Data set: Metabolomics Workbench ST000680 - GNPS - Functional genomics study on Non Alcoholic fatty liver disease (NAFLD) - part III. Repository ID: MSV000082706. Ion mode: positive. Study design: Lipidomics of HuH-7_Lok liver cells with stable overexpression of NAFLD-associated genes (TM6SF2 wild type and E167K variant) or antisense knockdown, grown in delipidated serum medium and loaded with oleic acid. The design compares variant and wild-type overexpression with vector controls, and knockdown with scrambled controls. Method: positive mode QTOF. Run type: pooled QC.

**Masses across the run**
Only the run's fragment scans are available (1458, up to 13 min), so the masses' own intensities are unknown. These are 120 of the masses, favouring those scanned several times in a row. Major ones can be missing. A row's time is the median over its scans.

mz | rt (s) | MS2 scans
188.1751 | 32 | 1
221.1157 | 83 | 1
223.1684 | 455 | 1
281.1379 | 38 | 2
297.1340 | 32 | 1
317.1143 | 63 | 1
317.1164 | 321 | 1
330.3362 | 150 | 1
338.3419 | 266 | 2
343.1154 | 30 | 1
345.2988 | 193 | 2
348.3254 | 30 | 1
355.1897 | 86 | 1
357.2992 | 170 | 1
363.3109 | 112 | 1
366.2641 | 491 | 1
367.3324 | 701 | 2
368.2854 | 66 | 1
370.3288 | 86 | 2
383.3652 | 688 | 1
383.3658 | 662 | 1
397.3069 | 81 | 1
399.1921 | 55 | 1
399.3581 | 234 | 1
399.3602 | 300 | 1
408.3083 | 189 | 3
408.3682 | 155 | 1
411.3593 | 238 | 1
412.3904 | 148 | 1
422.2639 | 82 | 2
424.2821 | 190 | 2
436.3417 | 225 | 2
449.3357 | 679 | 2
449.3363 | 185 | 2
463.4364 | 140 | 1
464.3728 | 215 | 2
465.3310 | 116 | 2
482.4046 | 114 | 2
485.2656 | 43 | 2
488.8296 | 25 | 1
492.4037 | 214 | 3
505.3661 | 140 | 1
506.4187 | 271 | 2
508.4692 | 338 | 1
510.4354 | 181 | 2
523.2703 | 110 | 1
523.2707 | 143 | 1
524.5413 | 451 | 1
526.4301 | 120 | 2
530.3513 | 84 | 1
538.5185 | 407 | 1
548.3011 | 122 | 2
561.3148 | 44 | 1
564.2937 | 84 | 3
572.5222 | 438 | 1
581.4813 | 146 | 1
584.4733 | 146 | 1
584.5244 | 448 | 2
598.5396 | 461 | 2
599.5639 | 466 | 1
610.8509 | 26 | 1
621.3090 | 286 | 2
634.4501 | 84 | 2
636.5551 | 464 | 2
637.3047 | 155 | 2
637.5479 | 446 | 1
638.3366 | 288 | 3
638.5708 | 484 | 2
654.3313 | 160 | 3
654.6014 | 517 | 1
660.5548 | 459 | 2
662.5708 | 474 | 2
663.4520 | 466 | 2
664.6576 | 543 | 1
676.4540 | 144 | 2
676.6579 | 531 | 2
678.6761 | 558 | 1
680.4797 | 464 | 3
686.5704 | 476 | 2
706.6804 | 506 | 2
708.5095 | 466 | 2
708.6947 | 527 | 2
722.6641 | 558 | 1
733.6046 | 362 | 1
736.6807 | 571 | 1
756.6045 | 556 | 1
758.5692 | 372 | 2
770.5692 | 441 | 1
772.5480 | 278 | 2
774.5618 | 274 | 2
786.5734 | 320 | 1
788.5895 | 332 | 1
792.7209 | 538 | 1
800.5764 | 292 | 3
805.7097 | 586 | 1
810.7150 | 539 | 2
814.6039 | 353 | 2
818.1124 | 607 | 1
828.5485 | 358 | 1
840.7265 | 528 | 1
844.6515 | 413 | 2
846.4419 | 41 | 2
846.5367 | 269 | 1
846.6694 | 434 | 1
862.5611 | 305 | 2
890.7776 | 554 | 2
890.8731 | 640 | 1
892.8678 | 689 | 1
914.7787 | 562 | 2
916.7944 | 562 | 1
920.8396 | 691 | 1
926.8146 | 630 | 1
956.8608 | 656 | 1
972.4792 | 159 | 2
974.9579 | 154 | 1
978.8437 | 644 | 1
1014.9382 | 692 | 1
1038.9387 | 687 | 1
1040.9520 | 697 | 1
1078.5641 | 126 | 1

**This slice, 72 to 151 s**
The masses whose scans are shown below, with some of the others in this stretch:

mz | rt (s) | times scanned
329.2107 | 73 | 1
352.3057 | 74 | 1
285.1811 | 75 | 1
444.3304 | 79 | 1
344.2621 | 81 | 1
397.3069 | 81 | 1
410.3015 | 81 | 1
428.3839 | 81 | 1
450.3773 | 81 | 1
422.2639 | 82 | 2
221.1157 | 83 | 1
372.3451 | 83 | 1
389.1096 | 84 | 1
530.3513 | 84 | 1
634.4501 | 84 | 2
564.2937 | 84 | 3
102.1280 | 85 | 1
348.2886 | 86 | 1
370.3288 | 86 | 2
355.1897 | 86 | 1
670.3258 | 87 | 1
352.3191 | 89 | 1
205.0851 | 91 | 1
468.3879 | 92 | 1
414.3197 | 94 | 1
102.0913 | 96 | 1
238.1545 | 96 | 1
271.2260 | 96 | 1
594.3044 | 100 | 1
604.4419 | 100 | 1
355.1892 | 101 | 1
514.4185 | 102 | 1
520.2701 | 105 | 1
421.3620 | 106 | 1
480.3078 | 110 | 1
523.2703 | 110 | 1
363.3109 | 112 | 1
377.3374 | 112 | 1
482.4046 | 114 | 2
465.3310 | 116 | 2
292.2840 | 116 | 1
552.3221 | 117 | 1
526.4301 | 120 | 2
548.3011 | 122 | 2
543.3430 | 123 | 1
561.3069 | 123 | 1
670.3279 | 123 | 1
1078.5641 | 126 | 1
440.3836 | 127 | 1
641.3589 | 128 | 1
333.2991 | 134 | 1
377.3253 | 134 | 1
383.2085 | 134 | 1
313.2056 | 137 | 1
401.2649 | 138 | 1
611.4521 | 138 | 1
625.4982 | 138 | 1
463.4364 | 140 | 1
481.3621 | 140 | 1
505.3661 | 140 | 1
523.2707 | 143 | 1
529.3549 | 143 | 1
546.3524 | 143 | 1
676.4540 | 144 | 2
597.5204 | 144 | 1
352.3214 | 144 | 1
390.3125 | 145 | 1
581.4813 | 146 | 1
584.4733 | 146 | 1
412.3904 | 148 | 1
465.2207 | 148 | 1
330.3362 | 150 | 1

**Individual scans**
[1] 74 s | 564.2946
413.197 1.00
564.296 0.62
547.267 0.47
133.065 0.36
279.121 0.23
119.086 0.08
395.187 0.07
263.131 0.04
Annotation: C33H42NO7+; most likely C33H38O7 as [M+NH4]+. No structure assigned. Confidence 0.77.
Peak assignments: m/z 119.086 C9H11+; m/z 133.065 C9H9O+; m/z 279.121 C15H19O5+; m/z 395.187 C24H27O5+; m/z 413.197 C24H29O6+; m/z 547.267 C33H39O7+ loss of NH3; m/z 564.296 C33H42NO7+ precursor

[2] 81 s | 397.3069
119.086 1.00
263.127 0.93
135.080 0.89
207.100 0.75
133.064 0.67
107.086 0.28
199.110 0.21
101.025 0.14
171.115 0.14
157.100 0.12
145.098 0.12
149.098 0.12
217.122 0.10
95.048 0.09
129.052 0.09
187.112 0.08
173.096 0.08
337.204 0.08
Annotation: Low-mass fragments fit 119.086 C9H11+, 107.086 C8H11+.

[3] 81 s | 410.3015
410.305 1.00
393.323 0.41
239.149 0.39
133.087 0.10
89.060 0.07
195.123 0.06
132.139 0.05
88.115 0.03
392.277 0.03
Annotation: Low-mass fragments fit 133.087 C6H13O3+, 132.139 C7H18NO+, 89.060 C4H9O2+.

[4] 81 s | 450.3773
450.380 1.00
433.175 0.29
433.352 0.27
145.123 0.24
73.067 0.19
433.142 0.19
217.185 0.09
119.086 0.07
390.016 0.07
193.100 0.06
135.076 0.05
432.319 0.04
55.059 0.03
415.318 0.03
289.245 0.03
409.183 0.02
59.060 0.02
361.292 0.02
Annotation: Ion formula probably C24H52NO6+.

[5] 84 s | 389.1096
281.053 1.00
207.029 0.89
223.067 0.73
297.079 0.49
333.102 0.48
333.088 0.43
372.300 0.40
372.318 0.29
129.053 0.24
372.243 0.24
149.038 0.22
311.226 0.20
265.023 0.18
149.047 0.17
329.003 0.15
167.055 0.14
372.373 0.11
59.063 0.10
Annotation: Likely siloxane background ion. Confidence 0.95.

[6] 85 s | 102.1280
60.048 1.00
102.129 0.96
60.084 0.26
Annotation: Ion formula probably C6H16N+.

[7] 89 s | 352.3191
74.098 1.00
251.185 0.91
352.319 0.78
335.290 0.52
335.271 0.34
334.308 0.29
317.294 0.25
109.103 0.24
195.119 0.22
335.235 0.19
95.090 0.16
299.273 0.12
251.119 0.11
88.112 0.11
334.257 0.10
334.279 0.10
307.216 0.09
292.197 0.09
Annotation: Ion formula probably C22H42NO2+. A better scan would help confirm this.

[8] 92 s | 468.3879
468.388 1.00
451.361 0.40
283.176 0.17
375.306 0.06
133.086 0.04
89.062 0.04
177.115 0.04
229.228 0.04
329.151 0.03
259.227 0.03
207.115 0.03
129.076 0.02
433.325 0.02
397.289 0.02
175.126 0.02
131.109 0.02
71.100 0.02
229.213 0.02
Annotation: C24H54NO7+; most likely C24H50O7 as [M+NH4]+. No structure assigned. Confidence 0.91. Likely class: Organooxygen compounds. A better scan would help confirm this.
Peak assignments: m/z 283.176 C12H27O7+; m/z 451.361 C24H51O7+ loss of NH3; m/z 468.388 C24H54NO7+ precursor
Possible structures for C24H50O7 [M+NH4]+ (probability): 0.41 Hexaethylene glycol monododecyl ether, CCCCCCCCCCCCOCCOCCOCCOCCOCCOCCO; 0.04 CCCCCCCCCCC(C)OCCOCCOCCOCCOCCOCCO (in silico); 0.03 CCCCCCCC(CCCC)OCCOCCOCCOCCOCCOCCO; 0.52 not listed

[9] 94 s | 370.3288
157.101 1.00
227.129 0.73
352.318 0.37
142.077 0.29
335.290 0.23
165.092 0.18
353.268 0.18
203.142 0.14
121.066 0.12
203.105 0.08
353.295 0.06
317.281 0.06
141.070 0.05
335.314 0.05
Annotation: Losses from the precursor: H2O to 352.318. Low-mass fragments fit 157.101 C12H13+, 141.070 C11H9+.

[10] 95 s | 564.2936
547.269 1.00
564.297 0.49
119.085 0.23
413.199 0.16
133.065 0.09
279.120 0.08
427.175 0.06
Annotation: Ion formula probably C33H42NO7+. Confidence 0.57.
Peak assignments: m/z 119.085 C9H11+; m/z 133.065 C9H9O+; m/z 413.199 C27H27NO3+•; m/z 427.175 C24H27O7+; m/z 547.269 C33H39O7+ loss of NH3; m/z 564.297 C33H42NO7+ precursor

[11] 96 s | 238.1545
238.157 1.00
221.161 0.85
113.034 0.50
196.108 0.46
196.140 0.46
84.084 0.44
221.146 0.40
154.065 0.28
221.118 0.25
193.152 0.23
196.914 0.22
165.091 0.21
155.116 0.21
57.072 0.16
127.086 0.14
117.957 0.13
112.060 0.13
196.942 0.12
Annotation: Losses from the precursor: C3H6 to 196.108. Low-mass fragments fit 113.034 C4H5N2O2+.

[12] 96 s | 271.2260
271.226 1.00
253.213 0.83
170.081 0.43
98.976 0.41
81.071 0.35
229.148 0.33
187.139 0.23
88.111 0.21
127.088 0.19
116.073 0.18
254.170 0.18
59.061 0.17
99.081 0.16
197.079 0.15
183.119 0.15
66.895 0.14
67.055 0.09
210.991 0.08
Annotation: Ion formula probably C16H31O3+. Another ion of the same compound would help confirm this.

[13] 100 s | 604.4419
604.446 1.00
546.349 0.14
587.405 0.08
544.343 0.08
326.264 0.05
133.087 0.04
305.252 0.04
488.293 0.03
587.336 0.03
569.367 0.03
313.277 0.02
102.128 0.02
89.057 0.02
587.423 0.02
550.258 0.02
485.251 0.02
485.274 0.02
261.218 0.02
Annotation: Low-mass fragments fit 133.087 C6H13O3+, 102.128 C6H16N+.

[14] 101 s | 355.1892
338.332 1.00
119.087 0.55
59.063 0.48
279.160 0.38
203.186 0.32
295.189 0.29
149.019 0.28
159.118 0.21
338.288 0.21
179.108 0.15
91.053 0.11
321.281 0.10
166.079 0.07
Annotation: Ion formula probably C22H27O4+. Another ion of the same compound would help confirm this.

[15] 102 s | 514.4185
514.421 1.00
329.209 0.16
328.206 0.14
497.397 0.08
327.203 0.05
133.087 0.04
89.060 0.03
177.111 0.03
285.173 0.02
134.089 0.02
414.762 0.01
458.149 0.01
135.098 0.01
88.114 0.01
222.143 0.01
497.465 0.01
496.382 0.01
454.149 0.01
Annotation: Low-mass fragments fit 133.087 C6H13O3+, 89.060 C4H9O2+.

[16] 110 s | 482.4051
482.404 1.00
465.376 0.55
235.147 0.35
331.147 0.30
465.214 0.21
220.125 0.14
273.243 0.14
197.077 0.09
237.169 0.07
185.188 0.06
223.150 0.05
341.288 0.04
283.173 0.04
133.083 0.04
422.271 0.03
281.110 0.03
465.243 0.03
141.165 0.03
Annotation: Ion formula probably C25H56NO7+. A better scan would help confirm this.

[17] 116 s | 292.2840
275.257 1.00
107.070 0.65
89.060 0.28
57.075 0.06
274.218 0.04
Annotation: [M+NH4]+ of C16H34O3; a weak lead is 2-(2-dodecoxyethoxy)ethanol, CCCCCCCCCCCCOCCOCCO or something close to it. Confidence 0.69. Likely class: Organooxygen compounds.
Peak assignments: m/z 107.070 C4H11O3+; m/z 275.257 C16H35O3+ loss of NH3

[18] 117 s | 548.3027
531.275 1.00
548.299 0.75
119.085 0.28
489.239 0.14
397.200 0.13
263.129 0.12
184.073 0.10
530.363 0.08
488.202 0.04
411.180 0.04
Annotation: Ion formula probably C33H42NO6+. A better scan would help confirm this. Confidence 0.63.
Peak assignments: m/z 119.085 C9H11+; m/z 263.129 C18H17NO+•; m/z 397.200 C24H29O5+; m/z 411.180 C24H27O6+; m/z 531.275 C33H39O6+ loss of NH3; m/z 548.299 C33H42NO6+ precursor

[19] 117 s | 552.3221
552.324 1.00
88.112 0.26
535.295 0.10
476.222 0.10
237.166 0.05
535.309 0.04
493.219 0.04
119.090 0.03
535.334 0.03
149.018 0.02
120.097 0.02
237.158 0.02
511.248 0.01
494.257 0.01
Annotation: Losses from the precursor: NH3 to 535.295. Low-mass fragments fit 88.112 C5H14N+.

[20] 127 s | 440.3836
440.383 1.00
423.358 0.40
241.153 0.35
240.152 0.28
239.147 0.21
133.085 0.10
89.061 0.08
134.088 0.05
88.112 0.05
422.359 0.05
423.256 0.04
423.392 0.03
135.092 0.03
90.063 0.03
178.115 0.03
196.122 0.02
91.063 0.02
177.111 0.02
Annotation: Losses from the precursor: NH3 to 423.358. Low-mass fragments fit 135.092 C8H11N2+, 88.112 C5H14N+.

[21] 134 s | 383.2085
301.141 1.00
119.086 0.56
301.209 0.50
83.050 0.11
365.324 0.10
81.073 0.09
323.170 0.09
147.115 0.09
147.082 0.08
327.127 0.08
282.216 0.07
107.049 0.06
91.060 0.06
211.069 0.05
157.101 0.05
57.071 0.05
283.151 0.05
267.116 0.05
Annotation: Low-mass fragments fit 157.101 C12H13+, 119.086 C9H11+, 83.050 C5H7O+.

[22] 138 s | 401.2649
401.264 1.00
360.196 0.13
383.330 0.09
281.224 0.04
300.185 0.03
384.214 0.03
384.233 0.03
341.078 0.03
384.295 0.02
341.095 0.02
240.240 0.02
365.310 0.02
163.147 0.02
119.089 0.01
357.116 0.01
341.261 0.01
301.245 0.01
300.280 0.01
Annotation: Ion formula probably C23H38NaO4+. Another ion of the same compound would help confirm this.

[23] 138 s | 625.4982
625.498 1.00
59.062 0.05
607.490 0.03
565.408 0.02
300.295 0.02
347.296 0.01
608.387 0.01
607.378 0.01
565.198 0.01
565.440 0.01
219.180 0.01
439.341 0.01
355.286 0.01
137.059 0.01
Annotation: Ion formula probably C32H69N2O9+. Another ion of the same compound would help confirm this.

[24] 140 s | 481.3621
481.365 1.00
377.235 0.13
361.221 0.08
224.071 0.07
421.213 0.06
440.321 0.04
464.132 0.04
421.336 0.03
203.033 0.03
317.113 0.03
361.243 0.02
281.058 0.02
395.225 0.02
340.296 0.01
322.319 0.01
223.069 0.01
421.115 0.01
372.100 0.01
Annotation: Ion formula probably C30H50NaO3+. Another ion of the same compound would help confirm this.

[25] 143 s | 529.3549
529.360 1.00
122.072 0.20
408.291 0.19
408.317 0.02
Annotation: C30H49N4O2S+; most likely C30H49N4O2S as [M]+. No structure assigned. Confidence 0.88. Likely class: Diazines.
Peak assignments: m/z 122.072 C6H8N3+; m/z 529.360 C30H49N4O2S+ precursor
Possible structures for C30H49N4O2S [M]+ (probability): 0.14 CCCCCCCCC=CCCCCCCCC(=O)OCCc1sc[n+](Cc2cnc(C)nc2N)c1C (in silico); 0.86 not listed

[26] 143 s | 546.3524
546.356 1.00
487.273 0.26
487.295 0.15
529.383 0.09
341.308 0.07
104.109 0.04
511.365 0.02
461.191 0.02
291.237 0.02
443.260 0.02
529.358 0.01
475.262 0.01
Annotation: Ion formula C26H54NNaO7P+; adduct and structure open.

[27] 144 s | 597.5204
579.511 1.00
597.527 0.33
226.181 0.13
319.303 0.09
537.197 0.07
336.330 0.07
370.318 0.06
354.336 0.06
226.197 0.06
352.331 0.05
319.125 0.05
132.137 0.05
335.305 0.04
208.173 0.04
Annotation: Ion formula probably C35H69N2O5+. Confidence 0.78.
Peak assignments: m/z 226.181 C13H24NO2+; m/z 335.305 C21H39N2O+; m/z 354.336 C22H44NO2+; m/z 579.511 C35H67N2O4+ loss of H2O; m/z 597.527 C35H69N2O5+ precursor

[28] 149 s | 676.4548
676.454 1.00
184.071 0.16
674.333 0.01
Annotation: Ion formula probably C35H67NO9P+. A better scan would help confirm this.

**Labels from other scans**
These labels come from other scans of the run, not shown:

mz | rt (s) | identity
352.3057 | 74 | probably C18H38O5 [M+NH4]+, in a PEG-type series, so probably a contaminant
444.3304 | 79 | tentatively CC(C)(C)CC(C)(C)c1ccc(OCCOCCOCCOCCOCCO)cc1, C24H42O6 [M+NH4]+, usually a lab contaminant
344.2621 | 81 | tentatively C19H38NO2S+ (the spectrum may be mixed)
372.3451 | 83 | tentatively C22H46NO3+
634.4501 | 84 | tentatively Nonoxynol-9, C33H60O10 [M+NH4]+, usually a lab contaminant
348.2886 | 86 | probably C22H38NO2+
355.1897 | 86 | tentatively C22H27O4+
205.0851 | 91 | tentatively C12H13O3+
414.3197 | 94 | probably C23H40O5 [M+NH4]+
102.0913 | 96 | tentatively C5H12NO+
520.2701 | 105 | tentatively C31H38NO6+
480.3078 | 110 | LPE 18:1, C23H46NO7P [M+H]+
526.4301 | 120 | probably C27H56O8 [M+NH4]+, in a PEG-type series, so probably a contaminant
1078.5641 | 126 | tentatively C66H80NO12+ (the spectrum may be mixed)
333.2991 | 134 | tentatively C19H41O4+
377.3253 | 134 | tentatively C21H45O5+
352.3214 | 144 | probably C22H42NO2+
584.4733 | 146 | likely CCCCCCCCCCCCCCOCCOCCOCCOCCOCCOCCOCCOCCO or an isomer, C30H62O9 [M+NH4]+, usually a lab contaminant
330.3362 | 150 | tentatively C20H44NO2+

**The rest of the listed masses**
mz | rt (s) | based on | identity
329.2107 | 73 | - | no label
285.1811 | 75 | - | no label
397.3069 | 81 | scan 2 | no label
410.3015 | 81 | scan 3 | no label
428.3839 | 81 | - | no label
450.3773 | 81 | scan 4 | tentatively C24H52NO6+
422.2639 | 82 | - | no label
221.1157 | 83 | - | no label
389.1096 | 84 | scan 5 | probably a siloxane background ion
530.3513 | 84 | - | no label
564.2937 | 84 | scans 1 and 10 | probably C33H38O7 [M+NH4]+
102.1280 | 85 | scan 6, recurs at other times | tentatively C6H16N+ (perhaps background, or a peak's tail)
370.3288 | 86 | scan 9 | no label
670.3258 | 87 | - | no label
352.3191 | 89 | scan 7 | tentatively C22H42NO2+
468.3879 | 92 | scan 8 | probably C24H50O7 [M+NH4]+, in a PEG-type series, so probably a contaminant
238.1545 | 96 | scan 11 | no label
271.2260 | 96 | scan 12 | tentatively C16H31O3+
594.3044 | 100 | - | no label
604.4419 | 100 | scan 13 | no label
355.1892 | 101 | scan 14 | tentatively C22H27O4+
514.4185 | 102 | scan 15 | no label
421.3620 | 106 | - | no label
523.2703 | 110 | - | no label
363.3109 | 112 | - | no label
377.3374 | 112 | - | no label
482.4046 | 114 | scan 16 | tentatively C25H56NO7+, in a PEG-type series, so probably a contaminant
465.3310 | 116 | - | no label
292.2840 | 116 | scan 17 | tentatively 2-(2-dodecoxyethoxy)ethanol or an isomer, C16H34O3 [M+NH4]+, usually a lab contaminant
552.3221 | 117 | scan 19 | no label
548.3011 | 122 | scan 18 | tentatively C33H42NO6+
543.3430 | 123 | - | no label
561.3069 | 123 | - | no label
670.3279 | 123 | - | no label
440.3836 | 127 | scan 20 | no label
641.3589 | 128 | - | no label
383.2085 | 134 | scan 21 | no label
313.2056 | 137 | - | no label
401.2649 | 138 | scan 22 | tentatively C23H38NaO4+
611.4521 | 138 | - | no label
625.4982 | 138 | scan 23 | tentatively C32H69N2O9+
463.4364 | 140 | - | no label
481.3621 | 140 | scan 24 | tentatively C30H50NaO3+
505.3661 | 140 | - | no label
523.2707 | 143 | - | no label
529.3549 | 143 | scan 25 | probably C30H49N4O2S [M]+
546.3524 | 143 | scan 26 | probably C26H54NNaO7P+
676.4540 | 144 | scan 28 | tentatively C35H67NO9P+
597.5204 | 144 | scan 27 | tentatively C35H69N2O5+
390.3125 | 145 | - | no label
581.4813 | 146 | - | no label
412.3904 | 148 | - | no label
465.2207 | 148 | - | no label